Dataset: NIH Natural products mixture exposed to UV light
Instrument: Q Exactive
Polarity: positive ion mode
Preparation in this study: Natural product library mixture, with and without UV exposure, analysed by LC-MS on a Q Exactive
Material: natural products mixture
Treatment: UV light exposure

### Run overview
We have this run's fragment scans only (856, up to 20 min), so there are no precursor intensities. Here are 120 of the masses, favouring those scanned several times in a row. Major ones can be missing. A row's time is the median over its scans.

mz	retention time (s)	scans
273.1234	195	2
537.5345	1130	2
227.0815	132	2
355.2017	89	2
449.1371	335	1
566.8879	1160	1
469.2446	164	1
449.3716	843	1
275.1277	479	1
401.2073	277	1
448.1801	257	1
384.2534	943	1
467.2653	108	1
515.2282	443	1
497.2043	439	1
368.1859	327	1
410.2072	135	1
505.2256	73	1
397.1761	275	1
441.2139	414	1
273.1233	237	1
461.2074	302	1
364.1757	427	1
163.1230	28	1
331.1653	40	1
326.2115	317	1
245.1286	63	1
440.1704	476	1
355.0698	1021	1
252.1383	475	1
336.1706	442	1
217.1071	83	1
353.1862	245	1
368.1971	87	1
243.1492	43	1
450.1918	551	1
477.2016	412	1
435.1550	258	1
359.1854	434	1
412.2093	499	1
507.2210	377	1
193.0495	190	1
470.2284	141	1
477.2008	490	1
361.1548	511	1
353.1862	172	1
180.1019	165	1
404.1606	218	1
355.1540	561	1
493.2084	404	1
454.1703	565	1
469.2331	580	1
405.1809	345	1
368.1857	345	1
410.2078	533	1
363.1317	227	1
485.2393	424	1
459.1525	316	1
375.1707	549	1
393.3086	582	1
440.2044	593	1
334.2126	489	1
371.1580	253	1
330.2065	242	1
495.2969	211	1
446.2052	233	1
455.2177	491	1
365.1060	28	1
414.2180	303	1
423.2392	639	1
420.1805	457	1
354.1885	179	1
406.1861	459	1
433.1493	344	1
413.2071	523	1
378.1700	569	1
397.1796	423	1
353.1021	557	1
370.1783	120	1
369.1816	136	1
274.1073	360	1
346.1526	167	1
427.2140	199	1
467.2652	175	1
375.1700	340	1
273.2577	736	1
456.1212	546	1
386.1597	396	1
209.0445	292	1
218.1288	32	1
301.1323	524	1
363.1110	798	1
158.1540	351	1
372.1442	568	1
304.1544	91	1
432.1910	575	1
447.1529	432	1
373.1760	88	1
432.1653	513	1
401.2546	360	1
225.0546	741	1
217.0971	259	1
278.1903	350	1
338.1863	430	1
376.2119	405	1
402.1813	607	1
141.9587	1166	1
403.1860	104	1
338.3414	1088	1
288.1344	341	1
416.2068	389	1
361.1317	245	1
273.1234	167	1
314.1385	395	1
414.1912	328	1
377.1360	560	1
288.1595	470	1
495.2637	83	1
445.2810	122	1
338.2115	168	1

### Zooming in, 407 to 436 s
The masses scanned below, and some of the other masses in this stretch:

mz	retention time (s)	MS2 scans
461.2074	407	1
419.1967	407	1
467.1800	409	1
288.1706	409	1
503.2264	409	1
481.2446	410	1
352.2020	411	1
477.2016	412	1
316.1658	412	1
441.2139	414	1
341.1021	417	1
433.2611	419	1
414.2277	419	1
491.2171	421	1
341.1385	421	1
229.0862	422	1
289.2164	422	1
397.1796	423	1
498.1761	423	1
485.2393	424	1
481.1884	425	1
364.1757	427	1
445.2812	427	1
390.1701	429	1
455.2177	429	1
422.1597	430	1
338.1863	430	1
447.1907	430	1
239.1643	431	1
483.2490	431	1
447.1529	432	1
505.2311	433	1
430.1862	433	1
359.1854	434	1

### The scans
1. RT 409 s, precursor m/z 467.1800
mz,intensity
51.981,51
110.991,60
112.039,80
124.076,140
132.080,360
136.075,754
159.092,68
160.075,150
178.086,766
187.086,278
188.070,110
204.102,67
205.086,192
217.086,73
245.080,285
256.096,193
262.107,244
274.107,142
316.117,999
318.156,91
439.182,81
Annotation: Small ions: 159.092 C10H11N2+, 136.075 C8H10NO+, 132.080 C9H10N+, 124.076 C7H10NO+, 112.039 C5H6NO2+. Often a marker: 136.075 (tyrosine immonium); isomers are possible.

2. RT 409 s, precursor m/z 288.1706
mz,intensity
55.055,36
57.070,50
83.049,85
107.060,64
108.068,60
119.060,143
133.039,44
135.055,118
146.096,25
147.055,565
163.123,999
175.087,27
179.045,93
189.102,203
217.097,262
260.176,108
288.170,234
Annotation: The ion is best explained as C16H22N3O2+.
Peak formulas, by exact mass: m/z 57.070 C4H9+ | m/z 83.049 C5H7O+ | m/z 107.060 C6H7N2+ | m/z 119.060 C7H7N2+ | m/z 133.039 C7H5N2O+ | m/z 135.055 C7H7N2O+ | m/z 147.055 C8H7N2O+ | m/z 163.123 C10H15N2+ | m/z 189.102 C11H13N2O+ (C5H9NO lost) | m/z 217.097 C12H13N2O2+ (C4H9N lost) | m/z 260.176 C15H22N3O+ (CO lost) | m/z 288.170 precursor

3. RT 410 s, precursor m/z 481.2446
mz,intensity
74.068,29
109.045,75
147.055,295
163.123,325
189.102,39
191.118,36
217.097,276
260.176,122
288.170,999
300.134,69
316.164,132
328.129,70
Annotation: Level 3: C26H32N4O5 | [M+H]+ | CC(C)C(NC(=O)N1c2ccccc2NC(=O)C1C(C)C)C(=O)NC(Cc1ccccc1)C(=O)O or isomer. Compound class: Carboxylic acids and derivatives.
Peak formulas, by exact mass: m/z 147.055 C8H7N2O+ | m/z 163.123 C10H15N2+ | m/z 189.102 C11H13N2O+ | m/z 191.118 C11H15N2O+ | m/z 217.097 C12H13N2O2+ | m/z 260.176 C15H22N3O+ | m/z 288.170 C16H22N3O2+

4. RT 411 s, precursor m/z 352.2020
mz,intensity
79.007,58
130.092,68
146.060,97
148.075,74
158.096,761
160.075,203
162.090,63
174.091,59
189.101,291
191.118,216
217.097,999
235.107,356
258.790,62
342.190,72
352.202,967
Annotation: [M+H]+ of C21H25N3O2; probably CC(C)c1ccc(NC(=O)N2CC3CC(C2)c2cccc(=O)n2C3)cc1 or a near isomer. Likely class: Lupin alkaloids.
Candidates for C21H25N3O2 [M+H]+, with the chance of each: CC(C)c1ccc(NC(=O)N2CC3CC(C2)c2cccc(=O)n2C3)cc1: 0.10 | CCCc1ccc(NC(=O)N2CC3CC(C2)c2cccc(=O)n2C3)cc1 (in silico): 0.03 | something else: 0.87
Peak formulas, by exact mass: m/z 146.060 C9H8NO+ | m/z 148.075 C9H10NO+ | m/z 158.096 C11H12N+ | m/z 160.075 C10H10NO+ | m/z 162.090 C10H12NO+ | m/z 174.091 C11H12NO+ | m/z 189.101 C11H13N2O+ | m/z 191.118 C11H15N2O+ | m/z 217.097 C12H13N2O2+ | m/z 352.202 precursor

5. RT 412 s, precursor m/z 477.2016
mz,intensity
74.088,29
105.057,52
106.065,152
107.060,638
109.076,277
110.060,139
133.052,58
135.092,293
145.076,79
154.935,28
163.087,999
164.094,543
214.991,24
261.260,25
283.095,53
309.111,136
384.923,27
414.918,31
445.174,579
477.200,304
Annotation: Neutral losses: CH4O to 445.174. Formula candidates: C27H29N2O6+, score 0.60. The first would be C27H28N2O6 as [M+H]+. Under C27H29N2O6+: fragments: 445.174 C26H25N2O5+, 309.111 C19H17O4+, 163.087 C9H11N2O+, 145.076 C9H9N2+, 135.092 C8H11N2+, 110.060 C6H8NO+, 109.076 C6H9N2+, 107.060 C6H7N2+, 106.065 C7H8N+.

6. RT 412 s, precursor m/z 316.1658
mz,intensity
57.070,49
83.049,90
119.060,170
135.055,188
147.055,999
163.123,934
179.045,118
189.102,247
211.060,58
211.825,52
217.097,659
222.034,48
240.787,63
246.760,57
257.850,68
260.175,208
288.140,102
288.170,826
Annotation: Tentative composition C17H22N3O3+.
Candidates for C17H23N3O4 [M+H-H2O]+, with the chance of each: CC(C)C(NC(=O)N1c2ccccc2NC(=O)C1C(C)C)C(=O)O: 0.26 | something else: 0.74
Peak formulas, by exact mass: m/z 57.070 C4H9+ | m/z 83.049 C5H7O+ | m/z 119.060 C7H7N2+ | m/z 135.055 C7H7N2O+ | m/z 147.055 C8H7N2O+ | m/z 163.123 C10H15N2+ | m/z 179.045 C8H7N2O3+ | m/z 189.102 C11H13N2O+ | m/z 217.097 C12H13N2O2+ (C5H9NO lost) | m/z 260.175 C15H22N3O+ (C2O2 lost) | m/z 288.170 C16H22N3O2+ (CO lost)

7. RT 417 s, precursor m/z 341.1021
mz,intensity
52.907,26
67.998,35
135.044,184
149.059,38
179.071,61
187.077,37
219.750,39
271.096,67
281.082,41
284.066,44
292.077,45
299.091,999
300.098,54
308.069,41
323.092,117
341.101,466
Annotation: The ion is C19H17O6+.
Peak formulas, by exact mass: m/z 135.044 C8H7O2+ | m/z 179.071 C10H11O3+ | m/z 271.096 C16H15O4+ (C3H2O2 lost) | m/z 299.091 C17H15O5+ (C2H2O lost) | m/z 341.101 precursor

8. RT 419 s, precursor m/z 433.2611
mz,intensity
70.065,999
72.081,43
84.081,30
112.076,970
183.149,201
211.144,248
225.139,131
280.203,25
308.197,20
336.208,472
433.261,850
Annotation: [M+H]+ of C23H33FN4O3: CC(C)C(NC(=O)C1CCN(C(=O)C2CCCN2)CC1)C(=O)NCc1ccc(F)cc1, or an isomer much like it. Likely class: Carboxylic acids and derivatives.
Candidates for C23H33FN4O3 [M+H]+, with the chance of each: CC(C)C(NC(=O)C1CCN(C(=O)C2CCCN2)CC1)C(=O)NCc1ccc(F)cc1: 0.35 | something else: 0.65
Peak formulas, by exact mass: m/z 70.065 C4H8N+ | m/z 72.081 C4H10N+ | m/z 112.076 C6H10NO+ | m/z 183.149 C10H19N2O+ | m/z 211.144 C11H19N2O2+ | m/z 336.208 C18H27FN3O2+ (C5H7NO lost) | m/z 433.261 precursor

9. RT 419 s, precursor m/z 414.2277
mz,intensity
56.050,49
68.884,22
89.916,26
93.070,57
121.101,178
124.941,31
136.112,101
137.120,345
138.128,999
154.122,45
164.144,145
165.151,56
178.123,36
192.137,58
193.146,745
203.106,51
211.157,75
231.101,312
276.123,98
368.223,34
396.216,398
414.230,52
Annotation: Level 3: C24H31NO5 | [M+H]+ | CCc1cc(=O)oc2c(C)c(OC(C)C(=O)N3CCC4(O)CCCCC4C3)ccc12 or isomer The spectrum does not separate it from Cc1c(C)c2ccc(OC(C)C(=O)N3CCC4(O)CCCCC4C3)c(C)c2oc1=O.
Peak formulas, by exact mass: m/z 121.101 C9H13+ | m/z 136.112 C9H14N+ | m/z 138.128 C9H16N+ | m/z 154.122 C9H16NO+ | m/z 164.144 C11H18N+ | m/z 178.123 C11H16NO+ | m/z 192.137 C12H18NO+ | m/z 193.146 C12H19NO+• | m/z 203.106 C13H15O2+ | m/z 231.101 C14H15O3+ | m/z 276.123 C15H18NO4+ | m/z 396.216 C24H30NO4+ (H2O lost) | m/z 414.230 precursor

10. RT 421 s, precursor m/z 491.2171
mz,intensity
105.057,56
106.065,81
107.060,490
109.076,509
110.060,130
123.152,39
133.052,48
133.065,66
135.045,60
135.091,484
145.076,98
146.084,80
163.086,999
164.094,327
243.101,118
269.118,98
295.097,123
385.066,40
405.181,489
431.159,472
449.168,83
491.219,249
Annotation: Small ions: 145.076 C9H9N2+, 135.091 C8H11N2+, 110.060 C6H8NO+, 109.076 C6H9N2+, 107.060 C6H7N2+, 106.065 C7H8N+. Formula candidates: C28H31N2O6+, score 0.22.

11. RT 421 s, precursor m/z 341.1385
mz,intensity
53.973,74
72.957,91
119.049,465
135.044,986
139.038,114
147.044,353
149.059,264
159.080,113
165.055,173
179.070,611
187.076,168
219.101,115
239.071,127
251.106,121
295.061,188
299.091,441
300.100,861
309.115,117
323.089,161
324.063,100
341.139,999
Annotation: The ion is C20H21O5+.
Peak formulas, by exact mass: m/z 119.049 C8H7O+ | m/z 135.044 C8H7O2+ | m/z 147.044 C9H7O2+ | m/z 149.059 C9H9O2+ | m/z 159.080 C11H11O+ | m/z 165.055 C9H9O3+ | m/z 179.070 C10H11O3+ | m/z 187.076 C12H11O2+ | m/z 219.101 C13H15O3+ | m/z 239.071 C15H11O3+ | m/z 251.106 C17H15O2+ (C3H6O3 lost) | m/z 299.091 C17H15O5+ (C3H6 lost) | m/z 300.100 C17H16O5+• | m/z 341.139 precursor

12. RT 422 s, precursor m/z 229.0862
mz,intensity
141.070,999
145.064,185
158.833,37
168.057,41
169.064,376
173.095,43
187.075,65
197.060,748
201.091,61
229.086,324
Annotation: The ion is C14H13O3+. Possibly formed in the source.
Peak formulas, by exact mass: m/z 141.070 C11H9+ (C3H4O3 lost) | m/z 145.064 C10H9O+ (C4H4O2 lost) | m/z 169.064 C12H9O+ (C2H4O2 lost) | m/z 187.075 C12H11O2+ (C2H2O lost) | m/z 197.060 C13H9O2+ (CH4O lost) | m/z 201.091 C13H13O2+ (CO lost) | m/z 229.086 precursor

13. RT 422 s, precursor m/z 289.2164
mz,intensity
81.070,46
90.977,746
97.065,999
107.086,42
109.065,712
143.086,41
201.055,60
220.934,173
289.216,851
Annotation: [M+H]+ of C19H28O2, probably Testosterone, CC12CCC(=O)C=C1CCC1C2CCC2(C)C(O)CCC12. Likely class: Steroids and steroid derivatives.
Candidates for C19H28O2 [M+H]+, with the chance of each: Testosterone, CC12CCC(=O)C=C1CCC1C2CCC2(C)C(O)CCC12: 0.73 | CC12CCC(=O)C=C1CCC1C3CCCC3(CO)CCC12: 0.04 | Benorterone, CC12CCC(=O)C=C1CC1C2CCC2(C)C1CCC2(C)O: 0.03 | something else: 0.20
Peak formulas, by exact mass: m/z 81.070 C6H9+ | m/z 97.065 C6H9O+ | m/z 107.086 C8H11+ | m/z 109.065 C7H9O+ | m/z 143.086 C11H11+ | m/z 289.216 precursor

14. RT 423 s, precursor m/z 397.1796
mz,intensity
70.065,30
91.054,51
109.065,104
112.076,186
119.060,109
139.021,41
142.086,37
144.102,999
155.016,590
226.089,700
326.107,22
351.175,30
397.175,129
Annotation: Likely formula C19H28N2O5S ([M+H]+, ion C19H29N2O5S+). Likely class: Carboxylic acids and derivatives.
Candidates for C19H28N2O5S [M+H]+, with the chance of each: COC(=O)C1CCN(C(=O)C(NS(=O)(=O)c2ccc(C)cc2)C(C)C)CC1 (in silico): 0.21 | something else: 0.79
Peak formulas, by exact mass: m/z 91.054 C7H7+ | m/z 109.065 C7H9O+ | m/z 112.076 C6H10NO+ | m/z 119.060 C7H7N2+ | m/z 139.021 C7H7OS+ | m/z 144.102 C7H14NO2+ | m/z 155.016 C7H7O2S+ | m/z 226.089 C11H16NO2S+ | m/z 397.175 precursor

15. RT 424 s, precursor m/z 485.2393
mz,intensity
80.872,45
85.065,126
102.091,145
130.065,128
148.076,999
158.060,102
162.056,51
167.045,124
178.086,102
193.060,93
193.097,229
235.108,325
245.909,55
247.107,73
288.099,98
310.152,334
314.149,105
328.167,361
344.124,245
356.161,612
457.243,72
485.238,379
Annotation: Small ions: 158.060 C10H8NO+, 130.065 C9H8N+, 102.091 C5H12NO+, 85.065 C5H9O+.

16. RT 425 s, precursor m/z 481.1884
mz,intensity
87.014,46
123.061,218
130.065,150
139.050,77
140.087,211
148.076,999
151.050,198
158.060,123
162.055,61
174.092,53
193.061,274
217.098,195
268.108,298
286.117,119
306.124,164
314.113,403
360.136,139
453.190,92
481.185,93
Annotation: Small ions: 139.050 C6H7N2O2+, 130.065 C9H8N+. Often a marker: 130.065 (indole methylene); isomers are possible.

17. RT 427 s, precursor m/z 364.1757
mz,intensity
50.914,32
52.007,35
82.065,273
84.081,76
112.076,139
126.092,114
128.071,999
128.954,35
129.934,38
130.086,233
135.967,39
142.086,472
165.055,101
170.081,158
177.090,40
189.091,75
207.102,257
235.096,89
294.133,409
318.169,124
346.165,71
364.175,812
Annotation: Likely formula C19H25NO6 ([M+H]+, ion C19H26NO6+). Likely class: Piperidines.
Peak formulas, by exact mass: m/z 82.065 C5H8N+ | m/z 84.081 C5H10N+ | m/z 112.076 C6H10NO+ | m/z 126.092 C7H12NO+ | m/z 128.071 C6H10NO2+ | m/z 130.086 C6H12NO2+ | m/z 142.086 C7H12NO2+ | m/z 165.055 C9H9O3+ | m/z 170.081 C8H12NO3+ | m/z 189.091 C12H13O2+ | m/z 207.102 C12H15O3+ | m/z 235.096 C13H15O4+ | m/z 294.133 C15H20NO5+ (C4H6O lost) | m/z 318.169 C18H24NO4+ (CH2O2 lost) | m/z 346.165 C19H24NO5+ (H2O lost) | m/z 364.175 precursor

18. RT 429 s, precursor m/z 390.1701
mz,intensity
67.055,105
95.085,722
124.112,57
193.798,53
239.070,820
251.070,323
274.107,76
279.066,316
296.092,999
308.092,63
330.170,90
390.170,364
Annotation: Tentative composition C24H24NO4+.
Peak formulas, by exact mass: m/z 67.055 C5H7+ | m/z 95.085 C7H11+ | m/z 124.112 C8H14N+ | m/z 239.070 C15H11O3+ | m/z 251.070 C16H11O3+ | m/z 274.107 C15H16NO4+ | m/z 279.066 C17H11O4+ | m/z 296.092 C17H14NO4+ (C7H10 lost) | m/z 308.092 C18H14NO4+ (C6H10 lost) | m/z 390.170 precursor

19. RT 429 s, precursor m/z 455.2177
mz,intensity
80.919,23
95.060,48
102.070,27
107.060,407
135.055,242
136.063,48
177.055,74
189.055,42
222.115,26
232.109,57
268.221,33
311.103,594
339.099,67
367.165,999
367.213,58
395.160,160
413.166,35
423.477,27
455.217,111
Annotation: Tentative composition C25H31N2O6+.
Peak formulas, by exact mass: m/z 95.060 C5H7N2+ | m/z 107.060 C6H7N2+ | m/z 135.055 C7H7N2O+ | m/z 177.055 C10H9O3+ | m/z 189.055 C11H9O3+ | m/z 311.103 C17H15N2O4+ | m/z 367.165 C21H23N2O4+ (C4H8O2 lost) | m/z 395.160 C22H23N2O5+ (C3H8O lost) | m/z 455.217 precursor

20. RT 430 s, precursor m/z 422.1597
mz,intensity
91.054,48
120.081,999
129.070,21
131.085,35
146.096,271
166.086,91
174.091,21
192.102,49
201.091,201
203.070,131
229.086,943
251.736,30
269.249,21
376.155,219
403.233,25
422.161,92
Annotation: [M+H]+ of C24H23NO6: CC(Oc1ccc2c3c(c(=O)oc2c1)CCC3)C(=O)NC(Cc1ccccc1)C(=O)O, or an isomer much like it. Likely class: Carboxylic acids and derivatives.
Candidates for C24H23NO6 [M+H]+, with the chance of each: CC(Oc1ccc2c3c(c(=O)oc2c1)CCC3)C(=O)NC(Cc1ccccc1)C(=O)O: 0.31 | something else: 0.69
Peak formulas, by exact mass: m/z 91.054 C7H7+ | m/z 120.081 C8H10N+ | m/z 146.096 C10H12N+ | m/z 166.086 C9H12NO2+ | m/z 192.102 C11H14NO2+ | m/z 201.091 C13H13O2+ | m/z 203.070 C12H11O3+ | m/z 229.086 C14H13O3+ | m/z 376.155 C23H22NO4+ (CH2O2 lost) | m/z 422.161 precursor

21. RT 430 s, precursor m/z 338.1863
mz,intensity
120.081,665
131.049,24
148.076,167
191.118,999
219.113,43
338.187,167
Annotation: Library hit: NC(Cc1ccccc1)C(=O)N1CC2CC(C1)c1cccc(=O)n1C2; C20H23N3O2; [M+H]+.
Peak formulas, by exact mass: m/z 120.081 C8H10N+ phenylalanine immonium | m/z 131.049 C9H7O+ | m/z 148.076 C9H10NO+ (*C(=O)C(N)Cc1ccccc1) | m/z 191.118 C11H15N2O+ (*N1CC2CC(C1)c1cccc(=O)n1C2) | m/z 219.113 C12H15N2O2+ (*C(=O)N1CC2CC(C1)c1cccc(=O)n1C2) | m/z 338.187 precursor

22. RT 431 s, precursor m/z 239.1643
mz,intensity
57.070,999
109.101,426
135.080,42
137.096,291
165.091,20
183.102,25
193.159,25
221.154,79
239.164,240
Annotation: Likely formula C14H22O3 ([M+H]+, ion C14H23O3+).
Candidates for C14H22O3 [M+H]+, with the chance of each: CC(C)(C)C(=O)C12CCC(C)(C(=O)O1)C2(C)C: 0.35 | something else: 0.65
Peak formulas, by exact mass: m/z 57.070 C4H9+ | m/z 109.101 C8H13+ | m/z 135.080 C9H11O+ | m/z 137.096 C9H13O+ | m/z 221.154 C14H21O2+ (H2O lost) | m/z 239.164 precursor

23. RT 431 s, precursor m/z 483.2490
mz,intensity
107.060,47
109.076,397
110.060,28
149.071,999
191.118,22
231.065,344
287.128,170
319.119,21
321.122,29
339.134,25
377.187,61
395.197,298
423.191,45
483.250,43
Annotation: Formula candidates: C27H35N2O6+, score 0.86. The first would be C27H34N2O6 as [M+H]+. Under C27H35N2O6+: assigned product ions: 423.191 C24H27N2O5+, 395.197 C23H27N2O4+, 377.187 C23H25N2O3+, 287.128 C17H19O4+, 231.065 C13H11O4+, 149.071 C8H9N2O+, 109.076 C6H9N2+, 107.060 C6H7N2+.

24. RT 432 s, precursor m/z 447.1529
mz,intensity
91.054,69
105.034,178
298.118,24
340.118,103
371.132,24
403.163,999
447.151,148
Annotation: Neutral losses: CO2 to 403.163. Small ions: 91.054 C7H7+. Formula candidates: C23H24N2NaO6+, score 0.22.

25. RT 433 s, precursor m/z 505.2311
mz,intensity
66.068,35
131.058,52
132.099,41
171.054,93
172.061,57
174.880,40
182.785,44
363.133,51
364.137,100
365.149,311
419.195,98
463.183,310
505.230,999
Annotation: Neutral losses: C3H6 to 463.183. Small ions: 172.061 C8H6N5+.

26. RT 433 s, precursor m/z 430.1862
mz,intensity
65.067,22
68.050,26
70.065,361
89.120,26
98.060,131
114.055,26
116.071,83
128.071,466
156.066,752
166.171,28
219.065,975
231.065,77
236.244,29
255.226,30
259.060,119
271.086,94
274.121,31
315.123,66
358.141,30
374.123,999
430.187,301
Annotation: [M+H]+ of C23H27NO7; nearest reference Cc1c(C)c2c(OCC(=O)N3CCCC3C(=O)O)cc3c(c2oc1=O)CCC(C)(C)O3, or a close isomer. (Phenylpropanoids and polyketides > Coumarins and derivatives).
Peak formulas, by exact mass: m/z 98.060 C5H8NO+ | m/z 114.055 C5H8NO2+ | m/z 116.071 C5H10NO2+ | m/z 128.071 C6H10NO2+ | m/z 156.066 C7H10NO3+ | m/z 219.065 C12H11O4+ | m/z 231.065 C13H11O4+ | m/z 259.060 C14H11O5+ | m/z 315.123 C18H19O5+ | m/z 374.123 C19H20NO7+ (C4H8 lost) | m/z 430.187 precursor

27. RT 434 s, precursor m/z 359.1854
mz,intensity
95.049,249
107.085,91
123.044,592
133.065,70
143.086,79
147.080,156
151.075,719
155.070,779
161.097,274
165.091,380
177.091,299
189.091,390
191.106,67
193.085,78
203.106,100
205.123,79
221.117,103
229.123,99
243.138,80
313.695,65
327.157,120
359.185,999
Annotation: Tentatively C=CCC12CC(OC)C(=O)C=C1OC(c1ccc(OC)c(OC)c1)C2C (C21H26O5, [M+H]+).
Candidates for C21H26O5 [M+H]+, with the chance of each: C=CCC12CC(OC)C(=O)C=C1OC(c1ccc(OC)c(OC)c1)C2C: 0.59 | Kadsurenin C, C=CCC1=CC2(OC)C(C)C(c3ccc(OC)c(OC)c3)C(C1=O)C2O: 0.04 | something else: 0.37
Peak formulas, by exact mass: m/z 95.049 C6H7O+ | m/z 107.085 C8H11+ | m/z 123.044 C7H7O2+ | m/z 133.065 C9H9O+ | m/z 143.086 C11H11+ | m/z 147.080 C10H11O+ | m/z 151.075 C9H11O2+ | m/z 155.070 C8H11O3+ | m/z 161.097 C11H13O+ | m/z 165.091 C10H13O2+ | m/z 177.091 C11H13O2+ | m/z 189.091 C12H13O2+ | m/z 191.106 C12H15O2+ | m/z 193.085 C11H13O3+ | m/z 203.106 C13H15O2+ | m/z 205.123 C13H17O2+ | m/z 221.117 C13H17O3+ | m/z 229.123 C15H17O2+ | m/z 243.138 C16H19O2+ | m/z 359.185 precursor

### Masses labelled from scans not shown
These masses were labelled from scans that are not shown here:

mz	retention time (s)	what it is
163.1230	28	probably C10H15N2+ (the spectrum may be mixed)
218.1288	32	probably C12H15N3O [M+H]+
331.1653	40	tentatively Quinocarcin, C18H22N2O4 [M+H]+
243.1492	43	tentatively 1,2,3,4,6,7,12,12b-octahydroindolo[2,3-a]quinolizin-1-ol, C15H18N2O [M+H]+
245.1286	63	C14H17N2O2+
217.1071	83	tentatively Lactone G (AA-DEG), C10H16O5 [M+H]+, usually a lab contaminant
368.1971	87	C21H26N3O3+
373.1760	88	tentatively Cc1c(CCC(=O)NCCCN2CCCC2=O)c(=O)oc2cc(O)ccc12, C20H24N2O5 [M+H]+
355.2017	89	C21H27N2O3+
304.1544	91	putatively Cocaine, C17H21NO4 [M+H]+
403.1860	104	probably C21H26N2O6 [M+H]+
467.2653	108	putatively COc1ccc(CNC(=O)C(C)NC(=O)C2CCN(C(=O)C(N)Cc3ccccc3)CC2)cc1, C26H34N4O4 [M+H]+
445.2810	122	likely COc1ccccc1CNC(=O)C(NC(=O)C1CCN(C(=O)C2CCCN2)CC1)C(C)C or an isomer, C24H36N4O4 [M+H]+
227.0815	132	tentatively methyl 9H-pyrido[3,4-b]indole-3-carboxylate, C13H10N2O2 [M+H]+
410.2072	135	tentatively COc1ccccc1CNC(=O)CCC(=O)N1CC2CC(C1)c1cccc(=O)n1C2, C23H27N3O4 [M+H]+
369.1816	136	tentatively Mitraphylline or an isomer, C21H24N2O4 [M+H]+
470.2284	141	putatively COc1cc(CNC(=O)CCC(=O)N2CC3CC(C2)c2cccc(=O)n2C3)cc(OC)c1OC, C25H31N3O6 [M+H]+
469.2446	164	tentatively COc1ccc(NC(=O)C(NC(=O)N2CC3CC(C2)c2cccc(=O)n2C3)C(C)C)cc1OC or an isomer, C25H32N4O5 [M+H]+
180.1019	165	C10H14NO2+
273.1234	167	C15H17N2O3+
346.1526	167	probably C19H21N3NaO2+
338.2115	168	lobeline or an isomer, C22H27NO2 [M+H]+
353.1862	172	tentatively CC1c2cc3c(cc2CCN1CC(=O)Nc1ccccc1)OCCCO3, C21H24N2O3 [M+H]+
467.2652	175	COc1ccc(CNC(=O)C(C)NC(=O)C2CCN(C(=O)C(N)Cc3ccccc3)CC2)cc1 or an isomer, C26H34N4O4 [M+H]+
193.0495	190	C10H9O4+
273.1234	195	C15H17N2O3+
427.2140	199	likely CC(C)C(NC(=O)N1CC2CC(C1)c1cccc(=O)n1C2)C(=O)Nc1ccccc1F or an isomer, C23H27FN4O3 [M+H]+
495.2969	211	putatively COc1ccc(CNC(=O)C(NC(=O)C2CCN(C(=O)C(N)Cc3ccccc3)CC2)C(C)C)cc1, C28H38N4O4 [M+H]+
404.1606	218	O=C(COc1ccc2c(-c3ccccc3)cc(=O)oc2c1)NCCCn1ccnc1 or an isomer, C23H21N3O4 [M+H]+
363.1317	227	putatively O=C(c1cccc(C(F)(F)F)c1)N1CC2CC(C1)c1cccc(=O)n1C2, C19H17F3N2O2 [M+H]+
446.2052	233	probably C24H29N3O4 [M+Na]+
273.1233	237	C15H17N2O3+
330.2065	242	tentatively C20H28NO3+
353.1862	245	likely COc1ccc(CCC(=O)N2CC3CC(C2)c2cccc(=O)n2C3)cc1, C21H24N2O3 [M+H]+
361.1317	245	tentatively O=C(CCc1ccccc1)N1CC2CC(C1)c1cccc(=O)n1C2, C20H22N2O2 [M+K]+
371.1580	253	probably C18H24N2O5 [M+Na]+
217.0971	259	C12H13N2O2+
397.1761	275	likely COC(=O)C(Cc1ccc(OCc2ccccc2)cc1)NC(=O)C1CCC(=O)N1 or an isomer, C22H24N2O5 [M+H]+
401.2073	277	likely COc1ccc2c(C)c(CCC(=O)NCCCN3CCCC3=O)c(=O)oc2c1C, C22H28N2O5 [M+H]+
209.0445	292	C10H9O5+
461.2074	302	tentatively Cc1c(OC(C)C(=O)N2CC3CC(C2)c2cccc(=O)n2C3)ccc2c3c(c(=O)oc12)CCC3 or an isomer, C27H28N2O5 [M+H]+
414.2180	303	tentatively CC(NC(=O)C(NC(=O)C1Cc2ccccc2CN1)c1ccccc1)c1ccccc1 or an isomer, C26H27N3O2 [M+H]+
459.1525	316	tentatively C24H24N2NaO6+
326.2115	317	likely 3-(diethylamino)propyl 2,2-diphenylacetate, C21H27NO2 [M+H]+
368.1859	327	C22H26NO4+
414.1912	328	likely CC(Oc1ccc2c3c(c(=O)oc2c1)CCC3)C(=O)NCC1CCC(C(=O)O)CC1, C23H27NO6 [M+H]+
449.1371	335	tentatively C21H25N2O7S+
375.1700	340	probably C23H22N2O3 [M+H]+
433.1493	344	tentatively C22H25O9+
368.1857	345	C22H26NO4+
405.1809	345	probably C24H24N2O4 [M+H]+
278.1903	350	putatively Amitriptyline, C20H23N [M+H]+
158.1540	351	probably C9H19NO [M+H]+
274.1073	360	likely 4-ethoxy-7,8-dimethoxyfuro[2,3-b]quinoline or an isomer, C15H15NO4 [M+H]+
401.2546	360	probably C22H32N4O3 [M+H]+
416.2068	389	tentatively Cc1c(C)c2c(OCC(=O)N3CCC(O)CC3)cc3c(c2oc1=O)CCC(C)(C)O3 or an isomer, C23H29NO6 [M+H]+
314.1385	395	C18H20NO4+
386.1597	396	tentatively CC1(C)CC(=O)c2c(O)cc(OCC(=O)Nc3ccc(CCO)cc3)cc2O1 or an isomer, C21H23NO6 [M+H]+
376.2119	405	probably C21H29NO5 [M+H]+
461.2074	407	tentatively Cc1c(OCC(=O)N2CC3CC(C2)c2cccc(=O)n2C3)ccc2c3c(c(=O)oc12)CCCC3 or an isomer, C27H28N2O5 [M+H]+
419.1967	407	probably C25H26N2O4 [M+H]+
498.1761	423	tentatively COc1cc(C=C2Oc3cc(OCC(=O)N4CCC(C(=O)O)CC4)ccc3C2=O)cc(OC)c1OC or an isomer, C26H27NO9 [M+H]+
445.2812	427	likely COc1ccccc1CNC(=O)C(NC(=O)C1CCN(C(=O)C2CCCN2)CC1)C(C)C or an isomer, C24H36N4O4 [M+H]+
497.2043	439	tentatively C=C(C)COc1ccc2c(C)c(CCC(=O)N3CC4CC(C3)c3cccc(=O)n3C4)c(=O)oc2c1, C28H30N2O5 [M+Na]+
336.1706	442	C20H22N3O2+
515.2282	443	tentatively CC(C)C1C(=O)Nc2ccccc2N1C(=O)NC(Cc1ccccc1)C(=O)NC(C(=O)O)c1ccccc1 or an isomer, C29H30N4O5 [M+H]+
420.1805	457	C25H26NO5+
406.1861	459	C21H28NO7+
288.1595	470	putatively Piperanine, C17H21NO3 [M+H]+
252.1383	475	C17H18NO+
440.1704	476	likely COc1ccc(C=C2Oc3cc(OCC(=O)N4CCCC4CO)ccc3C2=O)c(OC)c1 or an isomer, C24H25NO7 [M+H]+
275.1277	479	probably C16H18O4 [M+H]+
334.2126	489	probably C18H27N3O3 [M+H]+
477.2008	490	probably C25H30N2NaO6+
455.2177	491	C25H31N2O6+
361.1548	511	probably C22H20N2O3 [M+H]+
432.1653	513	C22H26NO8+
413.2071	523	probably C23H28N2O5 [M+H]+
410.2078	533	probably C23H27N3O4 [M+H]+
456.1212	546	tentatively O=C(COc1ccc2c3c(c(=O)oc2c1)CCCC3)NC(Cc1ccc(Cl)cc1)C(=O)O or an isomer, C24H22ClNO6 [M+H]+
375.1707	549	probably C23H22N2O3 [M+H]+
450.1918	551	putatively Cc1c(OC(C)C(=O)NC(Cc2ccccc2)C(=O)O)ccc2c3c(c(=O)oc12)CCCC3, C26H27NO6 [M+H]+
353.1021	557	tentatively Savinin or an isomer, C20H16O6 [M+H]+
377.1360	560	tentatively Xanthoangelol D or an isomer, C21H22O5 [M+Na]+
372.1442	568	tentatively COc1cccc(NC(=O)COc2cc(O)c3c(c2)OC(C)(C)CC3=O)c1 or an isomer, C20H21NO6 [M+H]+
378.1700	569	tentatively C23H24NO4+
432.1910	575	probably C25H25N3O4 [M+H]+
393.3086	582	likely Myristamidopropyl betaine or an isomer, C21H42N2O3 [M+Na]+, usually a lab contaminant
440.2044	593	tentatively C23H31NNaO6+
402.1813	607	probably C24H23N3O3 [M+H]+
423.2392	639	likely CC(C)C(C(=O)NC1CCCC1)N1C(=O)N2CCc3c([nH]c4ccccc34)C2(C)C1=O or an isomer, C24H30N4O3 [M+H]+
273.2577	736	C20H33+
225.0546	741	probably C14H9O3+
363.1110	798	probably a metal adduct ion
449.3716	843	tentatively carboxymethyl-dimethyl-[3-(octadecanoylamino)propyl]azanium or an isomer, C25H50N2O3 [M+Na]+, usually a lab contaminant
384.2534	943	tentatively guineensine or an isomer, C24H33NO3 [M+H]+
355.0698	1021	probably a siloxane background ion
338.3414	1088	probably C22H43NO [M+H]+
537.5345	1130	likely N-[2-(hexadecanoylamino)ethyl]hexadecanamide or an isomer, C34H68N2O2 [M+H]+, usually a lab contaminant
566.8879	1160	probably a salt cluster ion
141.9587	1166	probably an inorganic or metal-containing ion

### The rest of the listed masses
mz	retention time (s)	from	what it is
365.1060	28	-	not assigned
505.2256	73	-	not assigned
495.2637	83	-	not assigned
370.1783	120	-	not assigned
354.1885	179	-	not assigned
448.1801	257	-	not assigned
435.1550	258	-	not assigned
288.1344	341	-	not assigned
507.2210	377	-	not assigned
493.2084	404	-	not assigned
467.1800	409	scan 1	not assigned
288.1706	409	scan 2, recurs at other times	C16H22N3O2+ (perhaps background, or a peak's tail)
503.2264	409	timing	probably [M+Na]+ of the molecule that gives 481.2446 (C26H32N4O5)
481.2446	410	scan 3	tentatively CC(C)C(NC(=O)N1c2ccccc2NC(=O)C1C(C)C)C(=O)NC(Cc1ccccc1)C(=O)O or an isomer, C26H32N4O5 [M+H]+
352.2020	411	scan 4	likely CC(C)c1ccc(NC(=O)N2CC3CC(C2)c2cccc(=O)n2C3)cc1 or an isomer, C21H25N3O2 [M+H]+
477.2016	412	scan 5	not assigned
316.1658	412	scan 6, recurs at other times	tentatively C17H22N3O3+ (perhaps background, or a peak's tail)
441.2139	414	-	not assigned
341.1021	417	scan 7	C19H17O6+
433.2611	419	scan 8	CC(C)C(NC(=O)C1CCN(C(=O)C2CCCN2)CC1)C(=O)NCc1ccc(F)cc1 or an isomer, C23H33FN4O3 [M+H]+
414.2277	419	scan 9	tentatively CCc1cc(=O)oc2c(C)c(OC(C)C(=O)N3CCC4(O)CCCCC4C3)ccc12 or an isomer, C24H31NO5 [M+H]+
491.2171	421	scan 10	not assigned
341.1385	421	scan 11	C20H21O5+
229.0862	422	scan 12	C14H13O3+
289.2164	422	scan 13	likely Testosterone, C19H28O2 [M+H]+
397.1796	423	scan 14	probably C19H28N2O5S [M+H]+
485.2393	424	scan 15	not assigned
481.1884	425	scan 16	not assigned
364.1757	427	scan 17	probably C19H25NO6 [M+H]+
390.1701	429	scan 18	tentatively C24H24NO4+
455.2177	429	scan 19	tentatively C25H31N2O6+
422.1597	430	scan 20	CC(Oc1ccc2c3c(c(=O)oc2c1)CCC3)C(=O)NC(Cc1ccccc1)C(=O)O or an isomer, C24H23NO6 [M+H]+
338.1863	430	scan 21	putatively NC(Cc1ccccc1)C(=O)N1CC2CC(C1)c1cccc(=O)n1C2, C20H23N3O2 [M+H]+
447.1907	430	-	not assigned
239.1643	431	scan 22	probably C14H22O3 [M+H]+
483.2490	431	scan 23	not assigned
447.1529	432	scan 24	not assigned
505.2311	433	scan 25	not assigned
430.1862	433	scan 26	tentatively Cc1c(C)c2c(OCC(=O)N3CCCC3C(=O)O)cc3c(c2oc1=O)CCC(C)(C)O3 or an isomer, C23H27NO7 [M+H]+
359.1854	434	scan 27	tentatively C=CCC12CC(OC)C(=O)C=C1OC(c1ccc(OC)c(OC)c1)C2C, C21H26O5 [M+H]+
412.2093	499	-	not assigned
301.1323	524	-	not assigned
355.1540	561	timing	probably [M+H]+ of the molecule that gives 377.1360 (tentatively Xanthoangelol D or an isomer)
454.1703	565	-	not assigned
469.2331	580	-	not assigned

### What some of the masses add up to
- At 410 s, 2 masses probably come from one molecule, tentatively CC(C)C(NC(=O)N1c2ccccc2NC(=O)C1C(C)C)C(=O)NC(Cc1ccccc1)C(=O)O or an isomer (C26H32N4O5): 481.2446 [M+H]+ and 503.2264 [M+Na]+.
- At 560 s, 2 masses probably come from one molecule, tentatively Xanthoangelol D or an isomer (C21H22O5): 377.1360 [M+Na]+ and 355.1540 [M+H]+.